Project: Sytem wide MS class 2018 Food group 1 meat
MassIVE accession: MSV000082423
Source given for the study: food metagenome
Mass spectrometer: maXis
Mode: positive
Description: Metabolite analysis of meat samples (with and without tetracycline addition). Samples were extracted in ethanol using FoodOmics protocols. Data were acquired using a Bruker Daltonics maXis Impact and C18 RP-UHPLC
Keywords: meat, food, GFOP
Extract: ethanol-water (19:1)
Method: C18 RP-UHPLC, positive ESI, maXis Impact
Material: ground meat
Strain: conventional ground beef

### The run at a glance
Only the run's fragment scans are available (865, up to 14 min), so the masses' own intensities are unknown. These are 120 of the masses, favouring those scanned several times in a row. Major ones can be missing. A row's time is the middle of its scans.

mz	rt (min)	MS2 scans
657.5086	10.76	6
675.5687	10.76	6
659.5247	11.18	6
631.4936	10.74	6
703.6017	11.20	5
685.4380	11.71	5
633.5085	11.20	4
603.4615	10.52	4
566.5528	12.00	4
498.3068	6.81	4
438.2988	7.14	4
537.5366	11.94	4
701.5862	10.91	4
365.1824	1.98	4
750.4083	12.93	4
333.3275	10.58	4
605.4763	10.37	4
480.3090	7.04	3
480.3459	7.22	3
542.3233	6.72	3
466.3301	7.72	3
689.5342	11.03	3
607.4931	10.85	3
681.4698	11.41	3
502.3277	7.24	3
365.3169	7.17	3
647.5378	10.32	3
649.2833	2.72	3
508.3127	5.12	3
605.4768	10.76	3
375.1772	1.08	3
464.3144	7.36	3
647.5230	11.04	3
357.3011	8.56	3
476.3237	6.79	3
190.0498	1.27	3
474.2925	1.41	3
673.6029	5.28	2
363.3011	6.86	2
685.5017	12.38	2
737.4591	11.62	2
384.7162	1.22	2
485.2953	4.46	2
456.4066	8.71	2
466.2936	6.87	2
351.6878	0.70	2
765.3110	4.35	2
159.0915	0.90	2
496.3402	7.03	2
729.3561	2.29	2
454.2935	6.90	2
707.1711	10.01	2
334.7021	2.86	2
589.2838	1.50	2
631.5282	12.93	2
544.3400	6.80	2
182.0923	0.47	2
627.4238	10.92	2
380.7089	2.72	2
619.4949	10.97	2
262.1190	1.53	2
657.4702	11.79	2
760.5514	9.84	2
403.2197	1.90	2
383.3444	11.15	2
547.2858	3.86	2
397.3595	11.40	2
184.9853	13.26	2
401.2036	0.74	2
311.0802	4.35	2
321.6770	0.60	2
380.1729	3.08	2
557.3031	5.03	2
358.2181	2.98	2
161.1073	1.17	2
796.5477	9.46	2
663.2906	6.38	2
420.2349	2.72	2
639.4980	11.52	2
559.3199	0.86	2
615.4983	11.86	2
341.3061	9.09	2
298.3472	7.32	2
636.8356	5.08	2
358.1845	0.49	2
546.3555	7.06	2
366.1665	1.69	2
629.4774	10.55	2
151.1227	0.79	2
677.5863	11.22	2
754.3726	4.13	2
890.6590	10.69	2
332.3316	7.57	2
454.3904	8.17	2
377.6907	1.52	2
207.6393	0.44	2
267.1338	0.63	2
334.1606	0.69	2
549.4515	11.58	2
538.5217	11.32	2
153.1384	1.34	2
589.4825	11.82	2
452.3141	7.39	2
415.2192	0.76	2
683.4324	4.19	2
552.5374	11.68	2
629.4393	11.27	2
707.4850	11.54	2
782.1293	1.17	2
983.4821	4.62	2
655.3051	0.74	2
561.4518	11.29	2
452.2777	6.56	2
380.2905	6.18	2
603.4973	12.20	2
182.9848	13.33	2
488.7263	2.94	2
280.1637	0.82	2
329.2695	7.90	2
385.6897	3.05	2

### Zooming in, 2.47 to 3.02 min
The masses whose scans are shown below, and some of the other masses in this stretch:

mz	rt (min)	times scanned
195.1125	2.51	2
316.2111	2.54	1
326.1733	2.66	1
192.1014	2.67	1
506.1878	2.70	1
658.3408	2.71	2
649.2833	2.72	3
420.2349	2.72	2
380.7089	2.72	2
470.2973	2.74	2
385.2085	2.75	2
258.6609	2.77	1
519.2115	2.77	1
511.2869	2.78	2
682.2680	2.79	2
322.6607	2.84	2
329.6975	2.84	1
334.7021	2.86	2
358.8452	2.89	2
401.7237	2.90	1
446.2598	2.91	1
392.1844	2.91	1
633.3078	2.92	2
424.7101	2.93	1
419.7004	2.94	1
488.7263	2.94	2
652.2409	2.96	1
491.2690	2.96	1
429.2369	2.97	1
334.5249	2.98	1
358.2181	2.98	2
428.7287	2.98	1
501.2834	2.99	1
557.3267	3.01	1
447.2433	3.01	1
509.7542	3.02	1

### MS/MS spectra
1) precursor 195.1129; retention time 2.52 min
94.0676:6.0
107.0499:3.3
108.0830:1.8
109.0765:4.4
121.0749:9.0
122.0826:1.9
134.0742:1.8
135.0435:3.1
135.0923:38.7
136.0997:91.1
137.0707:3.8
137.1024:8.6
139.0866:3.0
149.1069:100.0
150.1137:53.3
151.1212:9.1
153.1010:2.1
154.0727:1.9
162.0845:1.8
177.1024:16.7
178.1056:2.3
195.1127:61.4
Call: Likely formula C10H14N2O2 ([M+H]+, ion C10H15N2O2+). Estimated probability 0.99. Class: Diazines.
Assigned peaks: m/z 195.1127 precursor; m/z 177.1024 C10H13N2O+ loss of H2O; m/z 149.1069 C9H13N2+ loss of CH2O2; m/z 136.0997 C8H12N2+•; m/z 135.0923 C8H11N2+ loss of C2H4O2; m/z 109.0765 C6H9N2+ loss of C4H6O2

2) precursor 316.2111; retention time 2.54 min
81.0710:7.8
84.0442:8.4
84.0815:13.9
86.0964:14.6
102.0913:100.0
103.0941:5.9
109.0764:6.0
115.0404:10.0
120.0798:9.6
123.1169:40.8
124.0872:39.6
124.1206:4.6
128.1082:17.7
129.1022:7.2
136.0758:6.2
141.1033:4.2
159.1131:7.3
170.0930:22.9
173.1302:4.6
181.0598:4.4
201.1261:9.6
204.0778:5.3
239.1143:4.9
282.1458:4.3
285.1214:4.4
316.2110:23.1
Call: Tentative composition C16H30NO5+. This scan alone may not settle the call. Estimated probability 0.76.
Assigned peaks: m/z 316.2110 precursor; m/z 136.0758 C8H10NO+; m/z 128.1082 C7H14NO+; m/z 123.1169 C9H15+; m/z 102.0913 C5H12NO+; m/z 86.0964 C5H12N+; m/z 84.0815 C5H10N+; m/z 84.0442 C4H6NO+; m/z 81.0710 C6H9+

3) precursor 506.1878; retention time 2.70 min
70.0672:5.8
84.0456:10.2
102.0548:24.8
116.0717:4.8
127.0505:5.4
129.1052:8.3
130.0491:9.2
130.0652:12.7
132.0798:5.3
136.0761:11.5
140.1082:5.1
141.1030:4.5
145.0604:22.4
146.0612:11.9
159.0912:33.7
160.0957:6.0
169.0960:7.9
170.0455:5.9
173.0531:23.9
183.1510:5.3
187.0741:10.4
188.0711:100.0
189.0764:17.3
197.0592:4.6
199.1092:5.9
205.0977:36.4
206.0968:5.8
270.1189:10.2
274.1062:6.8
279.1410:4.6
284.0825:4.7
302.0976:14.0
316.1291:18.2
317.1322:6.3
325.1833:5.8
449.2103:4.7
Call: Likely formula C22H27N5O9 ([M+H]+, ion C22H28N5O9+). Estimated probability 0.96. Class: Polypeptides.
Assigned peaks: m/z 316.1291 C16H18N3O4+; m/z 302.0976 C11H16N3O7+; m/z 284.0825 C6H14N5O8+; m/z 206.0968 C15H12N+; m/z 205.0977 C11H13N2O2+; m/z 199.1092 C9H15N2O3+; m/z 197.0592 C13H9O2+; m/z 188.0711 C11H10NO2+; m/z 187.0741 C10H9N3O+•; m/z 159.0912 C10H11N2+; m/z 146.0612 C9H8NO+; m/z 145.0604 C5H9N2O3+; m/z 141.1030 C7H13N2O+; m/z 140.1082 C8H14NO+; m/z 136.0761 C8H10NO+; m/z 130.0652 C9H8N+; m/z 127.0505 C5H7N2O2+; m/z 116.0717 C5H10NO2+; m/z 102.0548 C4H8NO2+
Ranked candidates for C22H27N5O9 [M+H]+: NC(CC(=O)O)C(=O)NCC(=O)NC(CCC(=O)O)C(=O)NC(Cc1c[nH]c2ccccc12)C(=O)O (in silico) (0.21); not listed (0.79)

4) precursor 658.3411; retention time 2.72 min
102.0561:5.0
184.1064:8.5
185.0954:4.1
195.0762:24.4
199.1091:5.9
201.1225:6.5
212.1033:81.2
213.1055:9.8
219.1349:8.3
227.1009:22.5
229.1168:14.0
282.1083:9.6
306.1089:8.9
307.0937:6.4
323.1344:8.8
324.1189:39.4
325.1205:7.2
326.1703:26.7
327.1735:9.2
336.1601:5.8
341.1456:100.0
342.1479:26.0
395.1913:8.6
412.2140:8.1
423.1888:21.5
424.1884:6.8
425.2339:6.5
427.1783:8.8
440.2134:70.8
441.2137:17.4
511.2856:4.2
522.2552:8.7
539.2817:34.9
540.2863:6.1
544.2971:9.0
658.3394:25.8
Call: Likely formula C28H47N7O11 ([M+H]+, ion C28H48N7O11+). Estimated probability 0.97.
Assigned peaks: m/z 658.3394 precursor; m/z 539.2817 C24H39N6O8+; m/z 441.2137 C22H33O9+; m/z 427.1783 C13H27N6O10+; m/z 412.2140 C13H30N7O8+; m/z 336.1601 C21H22NO3+; m/z 326.1703 C15H24N3O5+; m/z 229.1168 C8H15N5O3+•; m/z 212.1033 C9H14N3O3+; m/z 199.1091 C9H15N2O3+; m/z 195.0762 C9H11N2O3+; m/z 185.0954 C13H13O+; m/z 102.0561 C4H8NO2+
Ranked candidates for C28H47N7O11 [M+H]+: CC(C)C(NC(=O)C(CCC(=O)O)NC(=O)C1CCCN1C(=O)C(N)CC(N)=O)C(=O)NC(C(=O)NC(C(=O)O)C(C)O)C(C)C (in silico) (0.19); not listed (0.81)

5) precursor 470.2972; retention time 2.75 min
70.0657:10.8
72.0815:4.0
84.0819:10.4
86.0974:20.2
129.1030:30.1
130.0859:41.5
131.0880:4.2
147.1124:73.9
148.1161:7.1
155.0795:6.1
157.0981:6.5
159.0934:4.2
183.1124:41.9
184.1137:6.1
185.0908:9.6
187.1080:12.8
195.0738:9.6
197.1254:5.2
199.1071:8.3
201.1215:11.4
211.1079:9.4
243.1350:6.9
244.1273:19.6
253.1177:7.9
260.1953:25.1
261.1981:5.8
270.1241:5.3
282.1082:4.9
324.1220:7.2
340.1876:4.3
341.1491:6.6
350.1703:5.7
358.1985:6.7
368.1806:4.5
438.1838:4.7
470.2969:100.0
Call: Tentative composition C22H40N5O6+. Estimated probability 0.65.
Assigned peaks: m/z 470.2969 precursor; m/z 368.1806 C17H26N3O6+; m/z 358.1985 C16H28N3O6+; m/z 340.1876 C16H26N3O5+; m/z 282.1082 C12H16N3O5+; m/z 253.1177 C12H17N2O4+; m/z 243.1350 C11H19N2O4+; m/z 211.1079 C10H15N2O3+; m/z 199.1071 C9H15N2O3+; m/z 197.1254 C5H17N4O4+; m/z 187.1080 C8H15N2O3+; m/z 185.0908 C6H11N5O2+•; m/z 183.1124 C9H15N2O2+; m/z 157.0981 C7H13N2O2+; m/z 147.1124 C6H15N2O2+; m/z 130.0859 C6H12NO2+; m/z 129.1030 C6H13N2O+; m/z 86.0974 C5H12N+; m/z 84.0819 C5H10N+; m/z 72.0815 C4H10N+; m/z 70.0657 C4H8N+

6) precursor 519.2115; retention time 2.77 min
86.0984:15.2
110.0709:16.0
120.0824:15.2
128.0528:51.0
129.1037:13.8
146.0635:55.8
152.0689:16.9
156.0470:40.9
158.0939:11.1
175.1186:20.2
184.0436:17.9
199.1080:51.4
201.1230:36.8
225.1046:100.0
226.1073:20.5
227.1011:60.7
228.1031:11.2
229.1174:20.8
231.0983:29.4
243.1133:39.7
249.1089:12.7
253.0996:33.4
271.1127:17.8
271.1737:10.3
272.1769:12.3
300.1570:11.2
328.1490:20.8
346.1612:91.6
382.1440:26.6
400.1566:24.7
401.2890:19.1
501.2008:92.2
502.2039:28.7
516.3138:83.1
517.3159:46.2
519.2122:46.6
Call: Neutral losses: H2O to 501.2008. Low-mass fragments fit 110.0709 C5H8N3+. Commonly read as 110.0709 (histidine immonium), though other structures fit.

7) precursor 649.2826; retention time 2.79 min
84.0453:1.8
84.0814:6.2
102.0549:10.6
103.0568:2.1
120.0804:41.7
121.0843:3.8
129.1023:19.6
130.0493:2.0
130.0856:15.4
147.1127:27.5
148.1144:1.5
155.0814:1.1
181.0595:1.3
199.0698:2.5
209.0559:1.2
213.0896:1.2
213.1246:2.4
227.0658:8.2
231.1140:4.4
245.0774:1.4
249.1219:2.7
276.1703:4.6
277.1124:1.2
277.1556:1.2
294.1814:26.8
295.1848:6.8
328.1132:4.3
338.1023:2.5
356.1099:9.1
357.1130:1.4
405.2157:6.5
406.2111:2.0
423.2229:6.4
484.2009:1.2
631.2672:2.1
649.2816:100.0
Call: Likely formula C29H40N6O11 ([M+H]+, ion C29H41N6O11+). Estimated probability 0.93.
Assigned peaks: m/z 649.2816 precursor; m/z 294.1814 C15H24N3O3+; m/z 276.1703 C15H22N3O2+; m/z 231.1140 C13H15N2O2+; m/z 227.0658 C9H11N2O5+; m/z 213.1246 C10H17N2O3+; m/z 147.1127 C6H15N2O2+; m/z 130.0856 C6H12NO2+; m/z 130.0493 C5H8NO3+; m/z 129.1023 C6H13N2O+; m/z 120.0804 C8H10N+; m/z 102.0549 C4H8NO2+; m/z 84.0814 C5H10N+; m/z 84.0453 C4H6NO+
Ranked candidates for C29H40N6O11 [M+H]+: NCCCCC(NC(=O)C(Cc1ccccc1)NC(=O)C(CCC(=O)O)NC(=O)C(CC(=O)O)NC(=O)C1CCC(=O)N1)C(=O)O (in silico) (0.22); not listed (0.78)

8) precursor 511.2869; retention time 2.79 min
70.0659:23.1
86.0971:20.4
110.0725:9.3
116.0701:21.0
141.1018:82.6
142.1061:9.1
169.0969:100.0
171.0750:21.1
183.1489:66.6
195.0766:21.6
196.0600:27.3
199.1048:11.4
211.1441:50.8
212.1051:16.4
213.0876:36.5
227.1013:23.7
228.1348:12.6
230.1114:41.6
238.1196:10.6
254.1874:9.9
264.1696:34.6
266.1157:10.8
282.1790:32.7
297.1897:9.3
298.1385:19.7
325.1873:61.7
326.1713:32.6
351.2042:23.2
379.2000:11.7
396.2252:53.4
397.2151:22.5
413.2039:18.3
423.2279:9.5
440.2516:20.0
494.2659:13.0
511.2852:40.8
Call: Likely formula C23H38N6O7 ([M+H]+, ion C23H39N6O7+). Estimated probability 0.92.
Assigned peaks: m/z 511.2852 precursor; m/z 440.2516 C20H34N5O6+ loss of C3H5NO; m/z 413.2039 C18H29N4O7+ loss of C5H10N2; m/z 396.2252 C18H30N5O5+; m/z 351.2042 C17H27N4O4+; m/z 326.1713 C15H24N3O5+; m/z 325.1873 C15H25N4O4+; m/z 254.1874 C13H24N3O2+; m/z 238.1196 C11H16N3O3+; m/z 228.1348 C10H18N3O3+; m/z 211.1441 C11H19N2O2+; m/z 199.1048 C4H15N4O5+; m/z 196.0600 C9H10NO4+; m/z 195.0766 C9H11N2O3+; m/z 183.1489 C10H19N2O+; m/z 171.0750 C5H9N5O2+•; m/z 169.0969 C8H13N2O2+; m/z 141.1018 C7H13N2O+; m/z 116.0701 C5H10NO2+; m/z 86.0971 C5H12N+; m/z 70.0659 C4H8N+
Ranked candidates for C23H38N6O7 [M+H]+: CC(C)CC(NC(=O)C1CCCN1C(=O)C(C)N)C(=O)NC(CC(N)=O)C(=O)N1CCCC1C(=O)O (in silico) (0.17); not listed (0.83)

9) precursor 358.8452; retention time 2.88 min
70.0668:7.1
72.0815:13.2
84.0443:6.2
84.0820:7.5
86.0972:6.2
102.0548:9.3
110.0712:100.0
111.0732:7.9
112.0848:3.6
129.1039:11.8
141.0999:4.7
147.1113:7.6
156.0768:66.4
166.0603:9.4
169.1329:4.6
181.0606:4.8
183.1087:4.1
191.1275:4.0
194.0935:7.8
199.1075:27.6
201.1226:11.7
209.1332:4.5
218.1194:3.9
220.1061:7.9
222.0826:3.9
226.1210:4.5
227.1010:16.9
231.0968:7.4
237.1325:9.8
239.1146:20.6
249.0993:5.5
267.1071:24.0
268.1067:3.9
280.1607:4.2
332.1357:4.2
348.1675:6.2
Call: Low-mass fragments fit 102.0548 C4H8NO2+, 86.0972 C5H12N+, 84.0443 C4H6NO+, 72.0815 C4H10N+.

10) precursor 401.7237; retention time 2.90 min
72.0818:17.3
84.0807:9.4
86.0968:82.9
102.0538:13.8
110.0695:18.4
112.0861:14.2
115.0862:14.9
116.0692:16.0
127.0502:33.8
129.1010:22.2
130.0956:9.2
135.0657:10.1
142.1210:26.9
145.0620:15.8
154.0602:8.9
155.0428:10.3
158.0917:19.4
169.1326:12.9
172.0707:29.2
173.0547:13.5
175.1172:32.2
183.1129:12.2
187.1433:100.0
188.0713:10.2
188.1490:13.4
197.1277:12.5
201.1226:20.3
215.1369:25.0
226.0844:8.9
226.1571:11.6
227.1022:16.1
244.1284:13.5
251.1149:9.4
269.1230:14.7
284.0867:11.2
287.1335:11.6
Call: Low-mass fragments fit 173.0547 C6H9N2O4+, 172.0707 C6H10N3O3+, 127.0502 C5H7N2O2+, 115.0862 C5H11N2O+, 86.0968 C5H12N+, 84.0807 C5H10N+, 72.0818 C4H10N+. Commonly read as 86.0968 (leucine or isoleucine immonium), though other structures fit.

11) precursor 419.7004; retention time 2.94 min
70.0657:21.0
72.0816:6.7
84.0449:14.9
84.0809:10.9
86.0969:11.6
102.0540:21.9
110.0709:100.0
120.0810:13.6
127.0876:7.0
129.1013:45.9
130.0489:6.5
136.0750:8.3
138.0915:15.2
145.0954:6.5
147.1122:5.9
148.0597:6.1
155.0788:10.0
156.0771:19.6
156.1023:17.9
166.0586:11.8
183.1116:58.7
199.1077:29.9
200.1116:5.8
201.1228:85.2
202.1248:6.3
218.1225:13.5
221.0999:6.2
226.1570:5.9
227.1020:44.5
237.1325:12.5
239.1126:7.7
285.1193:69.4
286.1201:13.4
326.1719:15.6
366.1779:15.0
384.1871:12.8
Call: Low-mass fragments fit 147.1122 C6H15N2O2+, 127.0876 C6H11N2O+, 120.0810 C8H10N+, 110.0709 C5H8N3+, 86.0969 C5H12N+, 84.0809 C5H10N+, 84.0449 C4H6NO+, 72.0816 C4H10N+, 70.0657 C4H8N+. Commonly read as 110.0709 (histidine immonium), 70.0657 (proline immonium), though other structures fit.

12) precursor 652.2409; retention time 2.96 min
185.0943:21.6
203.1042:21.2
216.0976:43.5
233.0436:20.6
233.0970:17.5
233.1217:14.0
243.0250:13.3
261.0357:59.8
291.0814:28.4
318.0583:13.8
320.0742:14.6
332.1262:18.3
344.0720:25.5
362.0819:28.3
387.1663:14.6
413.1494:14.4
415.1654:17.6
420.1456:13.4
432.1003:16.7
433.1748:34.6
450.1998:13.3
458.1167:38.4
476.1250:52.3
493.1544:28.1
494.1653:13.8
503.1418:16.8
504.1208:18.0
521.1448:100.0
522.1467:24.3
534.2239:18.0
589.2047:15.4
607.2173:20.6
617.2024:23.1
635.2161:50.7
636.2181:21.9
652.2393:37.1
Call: Neutral losses: NH3 to 635.2161, H2O + NH3 to 617.2024, CH3NO to 607.2173.

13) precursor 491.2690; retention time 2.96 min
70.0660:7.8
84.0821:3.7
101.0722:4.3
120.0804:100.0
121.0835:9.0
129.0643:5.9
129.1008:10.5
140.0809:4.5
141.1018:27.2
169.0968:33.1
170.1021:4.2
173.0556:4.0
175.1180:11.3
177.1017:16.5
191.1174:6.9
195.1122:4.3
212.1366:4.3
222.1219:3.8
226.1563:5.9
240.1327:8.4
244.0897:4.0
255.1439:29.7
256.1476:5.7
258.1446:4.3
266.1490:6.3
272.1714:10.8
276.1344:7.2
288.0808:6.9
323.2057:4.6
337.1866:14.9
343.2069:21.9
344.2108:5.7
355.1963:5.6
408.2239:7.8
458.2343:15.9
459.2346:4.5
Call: Low-mass fragments fit 120.0804 C8H10N+, 70.0660 C4H8N+. Commonly read as 120.0804 (phenylalanine immonium), though other structures fit.

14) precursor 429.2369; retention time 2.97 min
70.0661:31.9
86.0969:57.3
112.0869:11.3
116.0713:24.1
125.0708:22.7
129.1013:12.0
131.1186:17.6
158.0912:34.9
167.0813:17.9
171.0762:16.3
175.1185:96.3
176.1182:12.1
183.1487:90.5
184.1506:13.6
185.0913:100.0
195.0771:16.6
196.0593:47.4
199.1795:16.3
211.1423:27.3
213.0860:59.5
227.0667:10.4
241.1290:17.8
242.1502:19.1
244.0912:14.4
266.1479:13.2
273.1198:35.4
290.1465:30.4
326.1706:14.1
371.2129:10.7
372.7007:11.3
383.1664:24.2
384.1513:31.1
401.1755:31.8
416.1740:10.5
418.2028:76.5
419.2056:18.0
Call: Low-mass fragments fit 171.0762 C7H11N2O3+, 131.1186 C6H15N2O+, 116.0713 C5H10NO2+, 86.0969 C5H12N+, 70.0661 C4H8N+. Commonly read as 86.0969 (leucine or isoleucine immonium), 70.0661 (proline immonium), though other structures fit.

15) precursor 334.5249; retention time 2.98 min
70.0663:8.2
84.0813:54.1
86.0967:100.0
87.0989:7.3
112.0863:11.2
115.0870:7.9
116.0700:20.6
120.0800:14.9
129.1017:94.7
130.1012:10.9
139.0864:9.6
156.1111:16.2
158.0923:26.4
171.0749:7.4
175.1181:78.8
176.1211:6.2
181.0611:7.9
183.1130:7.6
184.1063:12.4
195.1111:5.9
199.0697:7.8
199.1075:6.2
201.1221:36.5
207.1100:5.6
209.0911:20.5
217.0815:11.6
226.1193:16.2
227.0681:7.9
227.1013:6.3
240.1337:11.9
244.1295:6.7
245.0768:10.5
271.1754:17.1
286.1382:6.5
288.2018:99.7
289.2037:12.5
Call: Low-mass fragments fit 116.0700 C5H10NO2+, 115.0870 C5H11N2O+, 112.0863 C5H10N3+, 86.0967 C5H12N+, 84.0813 C5H10N+, 70.0663 C4H8N+. Commonly read as 86.0967 (leucine or isoleucine immonium), 84.0813 (lysine or pipecolate immonium), though other structures fit.

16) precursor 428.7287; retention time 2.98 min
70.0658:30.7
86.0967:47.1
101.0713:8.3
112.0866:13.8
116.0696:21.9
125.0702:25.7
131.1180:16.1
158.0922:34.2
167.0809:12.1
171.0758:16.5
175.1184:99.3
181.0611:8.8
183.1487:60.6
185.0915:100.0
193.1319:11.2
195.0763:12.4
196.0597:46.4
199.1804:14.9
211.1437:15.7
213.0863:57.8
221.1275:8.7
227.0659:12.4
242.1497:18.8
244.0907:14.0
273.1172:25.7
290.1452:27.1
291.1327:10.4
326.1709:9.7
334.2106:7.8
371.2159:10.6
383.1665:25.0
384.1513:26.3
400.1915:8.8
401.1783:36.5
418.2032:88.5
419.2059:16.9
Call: Low-mass fragments fit 158.0922 C6H12N3O2+, 116.0696 C5H10NO2+, 112.0866 C5H10N3+, 101.0713 C4H9N2O+, 86.0967 C5H12N+, 70.0658 C4H8N+. Commonly read as 86.0967 (leucine or isoleucine immonium), 70.0658 (proline immonium), though other structures fit.

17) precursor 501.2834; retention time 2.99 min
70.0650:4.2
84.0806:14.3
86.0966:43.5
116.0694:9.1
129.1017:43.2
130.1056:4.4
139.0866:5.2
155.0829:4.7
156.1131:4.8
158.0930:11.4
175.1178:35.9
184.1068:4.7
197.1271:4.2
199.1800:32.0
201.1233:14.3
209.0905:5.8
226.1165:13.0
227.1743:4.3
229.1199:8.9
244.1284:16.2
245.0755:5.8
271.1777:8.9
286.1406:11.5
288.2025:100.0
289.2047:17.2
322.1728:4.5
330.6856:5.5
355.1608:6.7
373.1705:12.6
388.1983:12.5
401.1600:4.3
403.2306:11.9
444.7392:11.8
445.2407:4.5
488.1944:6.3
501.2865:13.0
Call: Low-mass fragments fit 86.0966 C5H12N+, 84.0806 C5H10N+. Commonly read as 86.0966 (leucine or isoleucine immonium), though other structures fit.

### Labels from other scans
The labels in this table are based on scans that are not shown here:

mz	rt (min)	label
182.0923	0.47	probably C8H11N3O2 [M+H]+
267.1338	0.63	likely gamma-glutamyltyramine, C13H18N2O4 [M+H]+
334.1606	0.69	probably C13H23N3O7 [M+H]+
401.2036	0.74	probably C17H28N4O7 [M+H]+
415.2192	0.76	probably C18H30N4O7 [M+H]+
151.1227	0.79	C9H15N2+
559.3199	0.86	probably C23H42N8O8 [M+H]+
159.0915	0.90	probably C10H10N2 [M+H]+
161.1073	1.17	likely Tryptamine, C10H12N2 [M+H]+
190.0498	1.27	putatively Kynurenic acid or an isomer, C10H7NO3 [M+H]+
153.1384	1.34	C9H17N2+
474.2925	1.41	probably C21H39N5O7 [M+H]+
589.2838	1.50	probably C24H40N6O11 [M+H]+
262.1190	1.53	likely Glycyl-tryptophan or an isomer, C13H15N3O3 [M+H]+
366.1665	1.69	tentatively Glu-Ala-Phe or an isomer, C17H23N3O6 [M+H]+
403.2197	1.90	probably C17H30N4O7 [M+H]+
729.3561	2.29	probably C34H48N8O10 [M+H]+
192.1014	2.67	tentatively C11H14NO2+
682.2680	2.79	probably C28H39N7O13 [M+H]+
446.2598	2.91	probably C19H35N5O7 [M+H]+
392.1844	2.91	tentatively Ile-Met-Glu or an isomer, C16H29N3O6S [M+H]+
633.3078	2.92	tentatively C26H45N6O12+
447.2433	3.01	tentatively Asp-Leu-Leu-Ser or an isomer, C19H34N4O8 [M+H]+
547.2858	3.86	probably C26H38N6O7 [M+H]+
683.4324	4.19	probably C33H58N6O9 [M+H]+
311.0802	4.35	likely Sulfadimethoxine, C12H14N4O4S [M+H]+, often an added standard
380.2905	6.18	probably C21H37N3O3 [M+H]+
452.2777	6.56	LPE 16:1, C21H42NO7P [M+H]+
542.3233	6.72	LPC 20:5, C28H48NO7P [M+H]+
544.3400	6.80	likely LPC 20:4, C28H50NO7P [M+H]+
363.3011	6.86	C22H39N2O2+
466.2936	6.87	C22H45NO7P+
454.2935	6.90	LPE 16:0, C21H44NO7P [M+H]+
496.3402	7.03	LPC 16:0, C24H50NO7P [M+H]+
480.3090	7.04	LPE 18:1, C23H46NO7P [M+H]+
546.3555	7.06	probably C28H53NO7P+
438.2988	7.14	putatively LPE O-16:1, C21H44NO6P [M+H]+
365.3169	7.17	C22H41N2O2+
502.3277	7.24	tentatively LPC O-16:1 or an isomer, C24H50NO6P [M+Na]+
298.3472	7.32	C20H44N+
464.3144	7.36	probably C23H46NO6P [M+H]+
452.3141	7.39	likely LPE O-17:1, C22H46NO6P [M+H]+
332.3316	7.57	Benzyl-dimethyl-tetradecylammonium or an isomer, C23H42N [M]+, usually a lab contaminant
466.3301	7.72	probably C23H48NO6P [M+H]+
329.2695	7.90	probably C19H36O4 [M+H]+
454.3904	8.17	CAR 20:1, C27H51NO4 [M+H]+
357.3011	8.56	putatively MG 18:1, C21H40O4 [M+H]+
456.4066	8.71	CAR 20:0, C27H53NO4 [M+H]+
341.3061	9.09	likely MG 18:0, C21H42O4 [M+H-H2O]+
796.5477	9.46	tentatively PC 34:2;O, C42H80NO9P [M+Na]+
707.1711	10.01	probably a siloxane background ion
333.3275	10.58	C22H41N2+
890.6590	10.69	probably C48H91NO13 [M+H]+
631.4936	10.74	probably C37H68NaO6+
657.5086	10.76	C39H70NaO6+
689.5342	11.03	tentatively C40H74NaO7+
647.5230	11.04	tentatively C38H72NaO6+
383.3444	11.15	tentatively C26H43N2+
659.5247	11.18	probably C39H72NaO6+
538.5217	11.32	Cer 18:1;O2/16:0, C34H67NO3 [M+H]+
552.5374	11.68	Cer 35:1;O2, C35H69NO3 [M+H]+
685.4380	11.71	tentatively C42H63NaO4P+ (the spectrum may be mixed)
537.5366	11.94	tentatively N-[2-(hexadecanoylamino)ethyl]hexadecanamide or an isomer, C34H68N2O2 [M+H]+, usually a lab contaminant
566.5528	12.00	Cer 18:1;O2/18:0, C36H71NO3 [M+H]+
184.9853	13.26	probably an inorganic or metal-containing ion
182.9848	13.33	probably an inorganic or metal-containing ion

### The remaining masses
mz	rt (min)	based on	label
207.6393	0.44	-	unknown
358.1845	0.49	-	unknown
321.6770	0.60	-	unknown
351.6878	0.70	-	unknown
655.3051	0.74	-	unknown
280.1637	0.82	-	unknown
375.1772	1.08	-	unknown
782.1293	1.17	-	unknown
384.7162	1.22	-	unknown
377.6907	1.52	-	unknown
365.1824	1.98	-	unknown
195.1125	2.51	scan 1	probably C10H14N2O2 [M+H]+
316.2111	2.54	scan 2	tentatively C16H30NO5+
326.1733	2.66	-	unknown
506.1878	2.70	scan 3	probably C22H27N5O9 [M+H]+
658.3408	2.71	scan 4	probably C28H47N7O11 [M+H]+
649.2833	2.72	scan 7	probably C29H40N6O11 [M+H]+
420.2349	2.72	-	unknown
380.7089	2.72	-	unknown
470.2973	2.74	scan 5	tentatively C22H40N5O6+
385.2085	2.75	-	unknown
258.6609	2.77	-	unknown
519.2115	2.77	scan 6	unknown
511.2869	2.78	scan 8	probably C23H38N6O7 [M+H]+
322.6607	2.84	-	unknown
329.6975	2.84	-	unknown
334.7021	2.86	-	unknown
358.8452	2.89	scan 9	unknown
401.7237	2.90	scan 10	unknown
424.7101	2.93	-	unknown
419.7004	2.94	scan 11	unknown
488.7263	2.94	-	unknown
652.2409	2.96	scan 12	unknown
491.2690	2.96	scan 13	unknown
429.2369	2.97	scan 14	unknown
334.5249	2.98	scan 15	unknown
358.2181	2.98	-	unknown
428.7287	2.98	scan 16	unknown
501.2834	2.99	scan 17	unknown
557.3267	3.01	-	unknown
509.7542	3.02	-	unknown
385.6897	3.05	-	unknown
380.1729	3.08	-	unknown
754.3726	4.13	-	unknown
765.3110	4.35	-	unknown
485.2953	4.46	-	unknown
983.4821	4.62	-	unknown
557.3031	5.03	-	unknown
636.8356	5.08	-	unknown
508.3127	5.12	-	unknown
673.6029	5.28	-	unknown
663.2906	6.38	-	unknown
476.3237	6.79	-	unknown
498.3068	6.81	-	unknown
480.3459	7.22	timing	probably [M+H]+ of the molecule that gives 502.3277 (tentatively LPC O-16:1 or an isomer)
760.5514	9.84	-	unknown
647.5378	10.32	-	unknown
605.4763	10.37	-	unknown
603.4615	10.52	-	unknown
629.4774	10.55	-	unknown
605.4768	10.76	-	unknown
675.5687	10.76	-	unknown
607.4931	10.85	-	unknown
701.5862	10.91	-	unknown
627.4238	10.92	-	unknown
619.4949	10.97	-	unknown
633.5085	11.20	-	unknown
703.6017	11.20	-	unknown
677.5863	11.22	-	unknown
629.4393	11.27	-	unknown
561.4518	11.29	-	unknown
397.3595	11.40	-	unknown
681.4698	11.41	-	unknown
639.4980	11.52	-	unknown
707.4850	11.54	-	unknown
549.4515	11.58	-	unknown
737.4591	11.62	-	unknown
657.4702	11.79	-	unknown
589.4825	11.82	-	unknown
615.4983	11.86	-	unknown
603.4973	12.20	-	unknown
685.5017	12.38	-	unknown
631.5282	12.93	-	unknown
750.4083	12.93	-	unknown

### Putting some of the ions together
- At 7.24 min, 2 masses probably come from one molecule, tentatively LPC O-16:1 or an isomer (C24H50NO6P): 502.3277 [M+Na]+ and 480.3459 [M+H]+.